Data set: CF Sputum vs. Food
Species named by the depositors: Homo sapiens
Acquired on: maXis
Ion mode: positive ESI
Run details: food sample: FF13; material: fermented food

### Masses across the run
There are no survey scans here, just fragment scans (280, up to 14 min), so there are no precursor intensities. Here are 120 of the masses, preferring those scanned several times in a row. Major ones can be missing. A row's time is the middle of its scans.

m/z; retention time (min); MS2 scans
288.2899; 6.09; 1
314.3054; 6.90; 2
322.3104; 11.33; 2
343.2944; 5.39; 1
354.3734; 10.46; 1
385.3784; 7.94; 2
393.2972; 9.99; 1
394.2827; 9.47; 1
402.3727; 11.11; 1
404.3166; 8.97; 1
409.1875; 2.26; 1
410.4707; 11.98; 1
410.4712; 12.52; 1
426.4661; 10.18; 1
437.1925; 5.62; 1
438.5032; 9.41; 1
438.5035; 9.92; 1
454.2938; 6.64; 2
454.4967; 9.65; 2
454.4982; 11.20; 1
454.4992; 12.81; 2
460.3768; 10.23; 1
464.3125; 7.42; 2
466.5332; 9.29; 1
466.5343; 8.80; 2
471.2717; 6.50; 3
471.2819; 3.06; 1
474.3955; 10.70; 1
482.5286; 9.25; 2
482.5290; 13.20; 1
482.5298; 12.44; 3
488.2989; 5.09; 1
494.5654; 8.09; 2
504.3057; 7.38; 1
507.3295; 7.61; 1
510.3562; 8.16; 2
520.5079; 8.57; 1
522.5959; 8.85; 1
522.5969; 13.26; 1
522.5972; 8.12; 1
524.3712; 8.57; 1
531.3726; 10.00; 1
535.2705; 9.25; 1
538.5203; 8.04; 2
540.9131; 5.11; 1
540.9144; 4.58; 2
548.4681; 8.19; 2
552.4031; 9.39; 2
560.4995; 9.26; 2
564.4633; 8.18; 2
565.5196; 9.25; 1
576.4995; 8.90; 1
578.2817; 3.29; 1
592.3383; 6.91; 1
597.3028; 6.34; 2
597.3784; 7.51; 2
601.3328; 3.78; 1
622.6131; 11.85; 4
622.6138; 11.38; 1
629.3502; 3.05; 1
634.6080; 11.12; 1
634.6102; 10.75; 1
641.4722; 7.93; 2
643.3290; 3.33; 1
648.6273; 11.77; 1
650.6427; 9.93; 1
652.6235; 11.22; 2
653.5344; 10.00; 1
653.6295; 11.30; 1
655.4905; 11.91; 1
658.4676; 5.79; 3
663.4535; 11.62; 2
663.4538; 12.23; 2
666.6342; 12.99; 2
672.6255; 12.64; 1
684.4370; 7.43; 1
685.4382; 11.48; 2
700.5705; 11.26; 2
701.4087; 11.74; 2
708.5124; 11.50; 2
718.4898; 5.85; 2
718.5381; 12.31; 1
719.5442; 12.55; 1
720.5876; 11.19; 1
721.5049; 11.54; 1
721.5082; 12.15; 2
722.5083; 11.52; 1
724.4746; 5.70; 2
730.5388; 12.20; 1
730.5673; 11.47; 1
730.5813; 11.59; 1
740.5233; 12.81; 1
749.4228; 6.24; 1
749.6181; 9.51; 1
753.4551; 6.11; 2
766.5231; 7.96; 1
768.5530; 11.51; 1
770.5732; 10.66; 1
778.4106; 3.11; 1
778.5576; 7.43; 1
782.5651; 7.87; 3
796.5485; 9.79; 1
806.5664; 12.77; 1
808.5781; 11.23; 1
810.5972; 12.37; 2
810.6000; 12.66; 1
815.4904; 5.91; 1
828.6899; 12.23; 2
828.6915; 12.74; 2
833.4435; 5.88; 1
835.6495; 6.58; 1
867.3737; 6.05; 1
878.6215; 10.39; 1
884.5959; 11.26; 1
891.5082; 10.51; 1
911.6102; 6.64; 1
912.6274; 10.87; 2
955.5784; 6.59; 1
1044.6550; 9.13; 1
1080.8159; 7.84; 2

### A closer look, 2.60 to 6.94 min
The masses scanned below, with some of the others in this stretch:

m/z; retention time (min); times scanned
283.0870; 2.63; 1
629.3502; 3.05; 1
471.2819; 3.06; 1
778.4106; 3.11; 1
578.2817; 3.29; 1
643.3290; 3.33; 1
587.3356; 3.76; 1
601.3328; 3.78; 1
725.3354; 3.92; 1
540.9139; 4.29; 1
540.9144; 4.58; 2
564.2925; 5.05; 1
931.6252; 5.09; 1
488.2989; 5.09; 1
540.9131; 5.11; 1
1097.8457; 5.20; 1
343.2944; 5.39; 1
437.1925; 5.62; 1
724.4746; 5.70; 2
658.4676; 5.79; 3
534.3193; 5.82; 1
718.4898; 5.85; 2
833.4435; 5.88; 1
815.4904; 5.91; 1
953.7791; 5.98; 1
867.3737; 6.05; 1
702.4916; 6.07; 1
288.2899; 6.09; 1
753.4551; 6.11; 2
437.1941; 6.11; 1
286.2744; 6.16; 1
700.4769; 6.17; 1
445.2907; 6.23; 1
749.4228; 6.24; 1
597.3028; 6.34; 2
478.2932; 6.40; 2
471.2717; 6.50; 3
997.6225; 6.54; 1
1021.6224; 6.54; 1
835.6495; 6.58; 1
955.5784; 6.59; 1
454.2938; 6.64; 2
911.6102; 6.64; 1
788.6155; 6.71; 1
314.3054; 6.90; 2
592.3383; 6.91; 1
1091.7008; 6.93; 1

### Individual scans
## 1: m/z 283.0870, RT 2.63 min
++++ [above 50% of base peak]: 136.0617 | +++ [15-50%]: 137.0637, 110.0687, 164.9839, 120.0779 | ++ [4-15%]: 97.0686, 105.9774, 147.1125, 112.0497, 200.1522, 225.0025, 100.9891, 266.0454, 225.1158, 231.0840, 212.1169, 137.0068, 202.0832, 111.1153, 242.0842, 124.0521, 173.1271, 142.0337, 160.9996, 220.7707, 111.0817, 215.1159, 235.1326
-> Unknown.

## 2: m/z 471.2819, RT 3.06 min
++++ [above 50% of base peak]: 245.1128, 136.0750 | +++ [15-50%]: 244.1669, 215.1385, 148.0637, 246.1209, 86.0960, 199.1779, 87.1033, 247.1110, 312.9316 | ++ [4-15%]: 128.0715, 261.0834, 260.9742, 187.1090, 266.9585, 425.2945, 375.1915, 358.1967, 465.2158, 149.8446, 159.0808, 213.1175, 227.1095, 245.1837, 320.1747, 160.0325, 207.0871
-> Small ions: 128.0715 C6H10NO2+, 86.0960 C5H12N+. Possible markers: 86.0960 (leucine or isoleucine immonium).

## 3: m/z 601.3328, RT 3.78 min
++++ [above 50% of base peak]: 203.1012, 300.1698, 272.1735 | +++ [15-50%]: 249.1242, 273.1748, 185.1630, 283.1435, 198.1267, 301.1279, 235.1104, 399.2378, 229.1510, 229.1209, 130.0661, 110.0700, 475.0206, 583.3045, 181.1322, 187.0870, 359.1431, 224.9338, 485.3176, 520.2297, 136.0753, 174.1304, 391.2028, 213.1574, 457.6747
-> Small ions: 130.0661 C9H8N+. Possible markers: 130.0661 (indole methylene).

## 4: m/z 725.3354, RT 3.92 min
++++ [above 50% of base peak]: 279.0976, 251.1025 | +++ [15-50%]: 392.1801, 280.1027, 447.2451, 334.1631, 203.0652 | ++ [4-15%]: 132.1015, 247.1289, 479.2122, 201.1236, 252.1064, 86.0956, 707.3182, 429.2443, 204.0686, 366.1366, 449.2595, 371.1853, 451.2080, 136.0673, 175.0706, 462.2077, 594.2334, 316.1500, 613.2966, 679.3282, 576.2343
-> Tentative composition C32H49N6O13+.
Structure candidates for C32H48N6O13 [M+H]+, most likely first: 10% CCC(C)C(NC(=O)C(CC(=O)O)NC(=O)C(CC(C)C)NC(=O)C(CO)NC(=O)C(CC(=O)O)NC(=O)C(N)Cc1ccc(O)cc1)C(=O)O (in silico); 5% CC(C)CC(NC(=O)C(N)CO)C(=O)NC(CC(=O)O)C(=O)NC(CC(C)C)C(=O)NC(CC(=O)O)C(=O)NC(Cc1ccc(O)cc1)C(=O)O; 85% none of these
Fragment ions: m/z 86.0956 C5H12N+; m/z 132.1015 C6H14NO2+; m/z 201.1236 C9H17N2O3+; m/z 203.0652 C5H9N5O4+•; m/z 247.1289 C10H19N2O5+; m/z 251.1025 C12H15N2O4+; m/z 279.0976 C13H15N2O5+; m/z 316.1500 C13H22N3O6+; m/z 371.1853 C22H27O5+; m/z 451.2080 C22H31N2O8+; m/z 462.2077 C19H32N3O10+; m/z 576.2343 C31H34N3O8+; m/z 679.3282 C31H47N6O11+ loss of CH2O2

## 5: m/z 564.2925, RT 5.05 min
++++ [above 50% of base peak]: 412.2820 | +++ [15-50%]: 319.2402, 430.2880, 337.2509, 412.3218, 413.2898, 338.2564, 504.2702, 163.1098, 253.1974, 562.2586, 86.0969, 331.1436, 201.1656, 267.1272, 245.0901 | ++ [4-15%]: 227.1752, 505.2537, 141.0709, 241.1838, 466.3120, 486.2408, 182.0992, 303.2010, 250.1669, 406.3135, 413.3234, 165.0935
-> Neutral losses: C2H4O2 to 504.2702. Small ions: 86.0969 C5H12N+. Possible markers: 86.0969 (leucine or isoleucine immonium).

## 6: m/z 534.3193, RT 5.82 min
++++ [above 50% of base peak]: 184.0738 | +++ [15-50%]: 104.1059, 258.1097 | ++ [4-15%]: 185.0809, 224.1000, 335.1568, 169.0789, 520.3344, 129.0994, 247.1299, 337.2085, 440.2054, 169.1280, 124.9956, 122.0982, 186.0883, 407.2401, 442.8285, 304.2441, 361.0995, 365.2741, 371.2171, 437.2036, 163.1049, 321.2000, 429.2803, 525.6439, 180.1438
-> The ion is C26H49NO8P+. Likely class: Glycerophospholipids.
Fragment ions: m/z 185.0809 C9H13O4+; m/z 186.0883 C5H17NO4P+; m/z 258.1097 C8H21NO6P+

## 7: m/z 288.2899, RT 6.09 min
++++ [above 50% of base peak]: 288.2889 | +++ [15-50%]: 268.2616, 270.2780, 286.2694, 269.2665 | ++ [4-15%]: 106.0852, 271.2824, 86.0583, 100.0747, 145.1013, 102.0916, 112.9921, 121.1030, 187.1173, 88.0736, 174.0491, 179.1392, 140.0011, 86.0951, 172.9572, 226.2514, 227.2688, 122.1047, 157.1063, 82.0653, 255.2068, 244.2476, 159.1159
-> Tentative composition C17H38NO2+.

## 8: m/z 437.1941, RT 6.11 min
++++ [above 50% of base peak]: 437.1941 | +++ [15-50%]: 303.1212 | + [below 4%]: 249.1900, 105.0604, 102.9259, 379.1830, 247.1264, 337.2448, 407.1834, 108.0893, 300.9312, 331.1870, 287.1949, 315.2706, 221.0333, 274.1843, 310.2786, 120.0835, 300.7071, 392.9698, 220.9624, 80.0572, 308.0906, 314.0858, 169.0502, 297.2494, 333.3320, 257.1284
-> Tentative composition C24H30NaO6+.

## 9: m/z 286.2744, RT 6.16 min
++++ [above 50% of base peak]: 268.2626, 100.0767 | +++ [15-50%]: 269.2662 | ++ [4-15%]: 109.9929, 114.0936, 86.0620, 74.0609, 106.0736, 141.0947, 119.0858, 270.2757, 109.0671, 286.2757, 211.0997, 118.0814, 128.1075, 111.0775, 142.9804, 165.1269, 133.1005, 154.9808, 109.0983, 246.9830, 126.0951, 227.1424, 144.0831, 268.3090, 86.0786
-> The ion is C17H36NO2+.
Fragment ions: m/z 74.0609 C3H8NO+; m/z 100.0767 C5H10NO+ loss of C12H26O; m/z 119.0858 C9H11+; m/z 128.1075 C7H14NO+ loss of C10H22O; m/z 133.1005 C10H13+; m/z 268.2626 C17H34NO+ loss of H2O; m/z 286.2757 precursor

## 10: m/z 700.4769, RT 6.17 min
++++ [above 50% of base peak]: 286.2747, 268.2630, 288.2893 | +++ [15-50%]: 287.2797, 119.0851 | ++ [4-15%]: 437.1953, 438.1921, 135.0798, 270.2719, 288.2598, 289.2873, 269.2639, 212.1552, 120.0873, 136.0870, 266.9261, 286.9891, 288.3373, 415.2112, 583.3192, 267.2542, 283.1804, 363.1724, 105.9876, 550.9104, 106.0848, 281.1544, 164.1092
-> Tentative composition C36H71KNO9+.
Fragment ions: m/z 119.0851 C9H11+; m/z 135.0798 C9H11O+; m/z 268.2630 C17H34NO+; m/z 281.1544 C19H21O2+; m/z 286.2747 C17H36NO2+; m/z 288.2893 C17H38NO2+; m/z 363.1724 C22H28KO2+; m/z 415.2112 C19H36KO7+

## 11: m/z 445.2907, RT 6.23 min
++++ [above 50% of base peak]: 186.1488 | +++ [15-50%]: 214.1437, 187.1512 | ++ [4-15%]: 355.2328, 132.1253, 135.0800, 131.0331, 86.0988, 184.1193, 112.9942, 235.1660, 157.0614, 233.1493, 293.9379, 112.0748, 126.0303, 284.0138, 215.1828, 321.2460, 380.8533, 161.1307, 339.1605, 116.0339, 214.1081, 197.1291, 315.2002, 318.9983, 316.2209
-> C22H41N2O7+; most likely C22H40N2O7 as [M+H]+. No structure assigned.
Structure candidates for C22H40N2O7 [M+H]+, most likely first: 20% Subenniatin A, CC(C)C(O)C(=O)N(C)C(C(=O)OC(C(=O)N(C)C(C(=O)O)C(C)C)C(C)C)C(C)C; 5% CC(C)CC(O)C(=O)NC(C(=O)OC(C(=O)NC(CC(C)C)C(=O)O)C(C)C)C(C)C; 75% none of these
Fragment ions: m/z 116.0339 C4H6NO3+; m/z 131.0331 C5H7O4+; m/z 135.0800 C9H11O+; m/z 157.0614 C6H9N2O3+; m/z 186.1488 C10H20NO2+; m/z 197.1291 C10H17N2O2+; m/z 214.1081 C10H16NO4+; m/z 214.1437 C11H20NO3+; m/z 233.1493 C10H21N2O4+; m/z 235.1660 C10H23N2O4+

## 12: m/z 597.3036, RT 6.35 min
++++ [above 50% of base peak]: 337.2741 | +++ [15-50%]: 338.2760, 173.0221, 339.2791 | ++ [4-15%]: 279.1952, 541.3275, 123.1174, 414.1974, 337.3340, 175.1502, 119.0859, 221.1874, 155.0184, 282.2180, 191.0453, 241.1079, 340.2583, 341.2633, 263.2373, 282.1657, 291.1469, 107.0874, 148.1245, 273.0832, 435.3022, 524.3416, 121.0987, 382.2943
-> Small ions: 123.1174 C9H15+, 119.0859 C9H11+.

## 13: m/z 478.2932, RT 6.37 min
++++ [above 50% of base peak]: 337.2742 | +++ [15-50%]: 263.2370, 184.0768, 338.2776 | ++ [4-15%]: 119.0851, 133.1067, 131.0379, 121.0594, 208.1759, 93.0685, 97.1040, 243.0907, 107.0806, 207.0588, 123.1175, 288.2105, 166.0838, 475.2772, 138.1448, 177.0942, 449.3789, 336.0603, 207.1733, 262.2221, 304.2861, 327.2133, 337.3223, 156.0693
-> The ion is C23H45NO7P+.

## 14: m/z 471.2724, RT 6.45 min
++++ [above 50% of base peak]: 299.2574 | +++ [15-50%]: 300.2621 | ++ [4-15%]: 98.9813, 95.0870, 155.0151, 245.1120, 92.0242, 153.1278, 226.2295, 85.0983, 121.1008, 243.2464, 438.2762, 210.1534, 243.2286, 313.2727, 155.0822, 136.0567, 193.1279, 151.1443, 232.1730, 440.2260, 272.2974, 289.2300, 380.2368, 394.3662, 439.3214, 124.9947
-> Likely the lipid LPG 15:0 (C21H43O9P, [M+H]+).
Fragment ions: m/z 121.1008 C9H13+; m/z 153.1278 C10H17O+; m/z 299.2574 C18H35O3+ loss of C3H9O6P; m/z 313.2727 C19H37O3+ loss of C2H7O6P

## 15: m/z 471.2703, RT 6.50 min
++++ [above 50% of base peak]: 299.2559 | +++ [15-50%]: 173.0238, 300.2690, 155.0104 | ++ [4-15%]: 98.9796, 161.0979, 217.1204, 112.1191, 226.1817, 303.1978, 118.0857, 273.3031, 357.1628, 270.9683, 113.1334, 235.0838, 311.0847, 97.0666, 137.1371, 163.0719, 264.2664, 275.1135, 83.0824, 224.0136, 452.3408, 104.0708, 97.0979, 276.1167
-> The ion is C21H44O9P+. This scan alone may not settle the call.

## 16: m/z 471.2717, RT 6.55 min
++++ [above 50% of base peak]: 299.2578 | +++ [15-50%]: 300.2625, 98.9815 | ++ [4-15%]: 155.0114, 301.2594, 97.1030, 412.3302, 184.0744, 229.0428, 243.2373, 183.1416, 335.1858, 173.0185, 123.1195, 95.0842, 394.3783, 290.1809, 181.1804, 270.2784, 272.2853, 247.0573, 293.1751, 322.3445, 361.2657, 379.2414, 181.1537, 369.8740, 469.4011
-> Likely the lipid LPG 15:0 (C21H43O9P, [M+H]+).
Fragment ions: m/z 155.0114 C3H8O5P+; m/z 247.0573 C6H16O8P+; m/z 299.2578 C18H35O3+ loss of C3H9O6P; m/z 335.1858 C19H27O5+

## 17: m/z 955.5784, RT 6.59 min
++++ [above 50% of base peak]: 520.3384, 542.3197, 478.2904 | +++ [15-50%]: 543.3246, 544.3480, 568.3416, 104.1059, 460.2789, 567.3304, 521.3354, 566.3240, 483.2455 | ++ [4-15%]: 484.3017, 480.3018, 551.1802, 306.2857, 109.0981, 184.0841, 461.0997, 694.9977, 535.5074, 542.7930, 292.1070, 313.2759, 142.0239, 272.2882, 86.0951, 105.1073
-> Tentative composition C46H89N2O14P2+. Another ion of the same compound would help confirm this.
Fragment ions: m/z 292.1070 C8H24NO6P2+; m/z 535.5074 C35H67O3+; m/z 544.3480 C28H50NO9+; m/z 551.1802 C18H37N2O13P2+; m/z 566.3240 C23H54NO10P2+; m/z 568.3416 C30H51NO7P+

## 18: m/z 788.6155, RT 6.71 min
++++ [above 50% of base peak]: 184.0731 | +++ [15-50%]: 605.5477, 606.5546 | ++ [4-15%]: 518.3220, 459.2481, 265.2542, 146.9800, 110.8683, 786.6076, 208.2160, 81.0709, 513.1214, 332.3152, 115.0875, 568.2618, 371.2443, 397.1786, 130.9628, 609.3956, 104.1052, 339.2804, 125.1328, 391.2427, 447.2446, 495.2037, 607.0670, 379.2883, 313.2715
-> Likely the lipid PC 36:1 (C44H86NO8P, [M+H]+).
Fragment ions: m/z 81.0709 C6H9+; m/z 125.1328 C9H17+; m/z 265.2542 C18H33O+; m/z 332.3152 C19H42NO3+

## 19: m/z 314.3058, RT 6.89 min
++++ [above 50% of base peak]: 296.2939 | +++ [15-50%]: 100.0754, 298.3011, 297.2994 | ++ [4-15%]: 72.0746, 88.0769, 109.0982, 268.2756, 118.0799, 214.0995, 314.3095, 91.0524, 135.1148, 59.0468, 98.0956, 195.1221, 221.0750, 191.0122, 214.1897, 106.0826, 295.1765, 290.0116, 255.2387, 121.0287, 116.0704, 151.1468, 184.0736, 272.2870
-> The ion is C19H40NO2+. Some main peaks are unassigned, so the spectrum may be mixed.

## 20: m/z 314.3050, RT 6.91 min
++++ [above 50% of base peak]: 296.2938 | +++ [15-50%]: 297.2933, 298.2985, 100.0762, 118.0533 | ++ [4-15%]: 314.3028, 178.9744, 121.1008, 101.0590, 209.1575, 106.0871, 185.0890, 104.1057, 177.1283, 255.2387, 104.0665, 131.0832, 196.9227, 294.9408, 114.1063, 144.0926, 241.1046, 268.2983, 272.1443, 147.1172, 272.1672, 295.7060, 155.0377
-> The ion is C19H40NO2+.

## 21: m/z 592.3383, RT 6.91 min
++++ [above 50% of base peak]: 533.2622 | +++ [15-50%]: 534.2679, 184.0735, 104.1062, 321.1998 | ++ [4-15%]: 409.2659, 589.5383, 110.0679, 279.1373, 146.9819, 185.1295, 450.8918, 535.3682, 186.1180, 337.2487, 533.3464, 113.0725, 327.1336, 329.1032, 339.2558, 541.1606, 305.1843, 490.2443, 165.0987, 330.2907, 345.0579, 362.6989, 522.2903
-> Likely the lipid LPC 22:5 (C30H52NO7P, [M+Na]+).
Fragment ions: m/z 104.1062 C5H14NO+; m/z 146.9819 C2H5NaO4P+; m/z 327.1336 C14H25NaO5P+; m/z 329.1032 C14H20NO6P+•; m/z 339.2558 C23H33NO+•; m/z 533.2622 C27H43NaO7P+ loss of C3H9N

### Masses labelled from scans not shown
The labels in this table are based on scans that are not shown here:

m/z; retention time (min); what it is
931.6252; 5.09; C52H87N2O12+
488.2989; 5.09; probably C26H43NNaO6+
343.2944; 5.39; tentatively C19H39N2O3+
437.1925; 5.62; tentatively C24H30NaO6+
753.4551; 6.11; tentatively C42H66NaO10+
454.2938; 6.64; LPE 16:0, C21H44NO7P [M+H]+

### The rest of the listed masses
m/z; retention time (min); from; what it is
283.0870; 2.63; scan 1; unknown
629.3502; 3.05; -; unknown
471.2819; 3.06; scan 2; unknown
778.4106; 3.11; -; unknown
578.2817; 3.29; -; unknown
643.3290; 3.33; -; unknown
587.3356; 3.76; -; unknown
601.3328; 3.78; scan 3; unknown
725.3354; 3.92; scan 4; tentatively C32H49N6O13+
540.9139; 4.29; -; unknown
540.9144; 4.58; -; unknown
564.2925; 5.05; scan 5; unknown
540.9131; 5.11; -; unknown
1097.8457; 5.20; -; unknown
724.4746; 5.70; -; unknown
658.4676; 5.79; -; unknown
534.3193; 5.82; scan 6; C26H49NO8P+
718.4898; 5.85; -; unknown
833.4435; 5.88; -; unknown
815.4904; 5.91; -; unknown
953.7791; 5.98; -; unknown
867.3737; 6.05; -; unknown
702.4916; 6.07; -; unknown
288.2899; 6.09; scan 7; tentatively C17H38NO2+
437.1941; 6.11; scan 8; tentatively C24H30NaO6+
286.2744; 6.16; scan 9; C17H36NO2+
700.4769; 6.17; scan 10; tentatively C36H71KNO9+
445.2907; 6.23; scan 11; probably C22H40N2O7 [M+H]+
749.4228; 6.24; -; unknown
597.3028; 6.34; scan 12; unknown
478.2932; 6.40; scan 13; probably C23H45NO7P+
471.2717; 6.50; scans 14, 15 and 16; likely LPG 15:0, C21H43O9P [M+H]+
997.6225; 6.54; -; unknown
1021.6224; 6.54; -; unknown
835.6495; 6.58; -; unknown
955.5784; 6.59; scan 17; tentatively C46H89N2O14P2+
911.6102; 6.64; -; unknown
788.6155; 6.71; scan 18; likely PC 36:1, C44H86NO8P [M+H]+
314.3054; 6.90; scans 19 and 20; probably C19H40NO2+ (the spectrum may be mixed)
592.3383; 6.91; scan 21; likely LPC 22:5, C30H52NO7P [M+Na]+
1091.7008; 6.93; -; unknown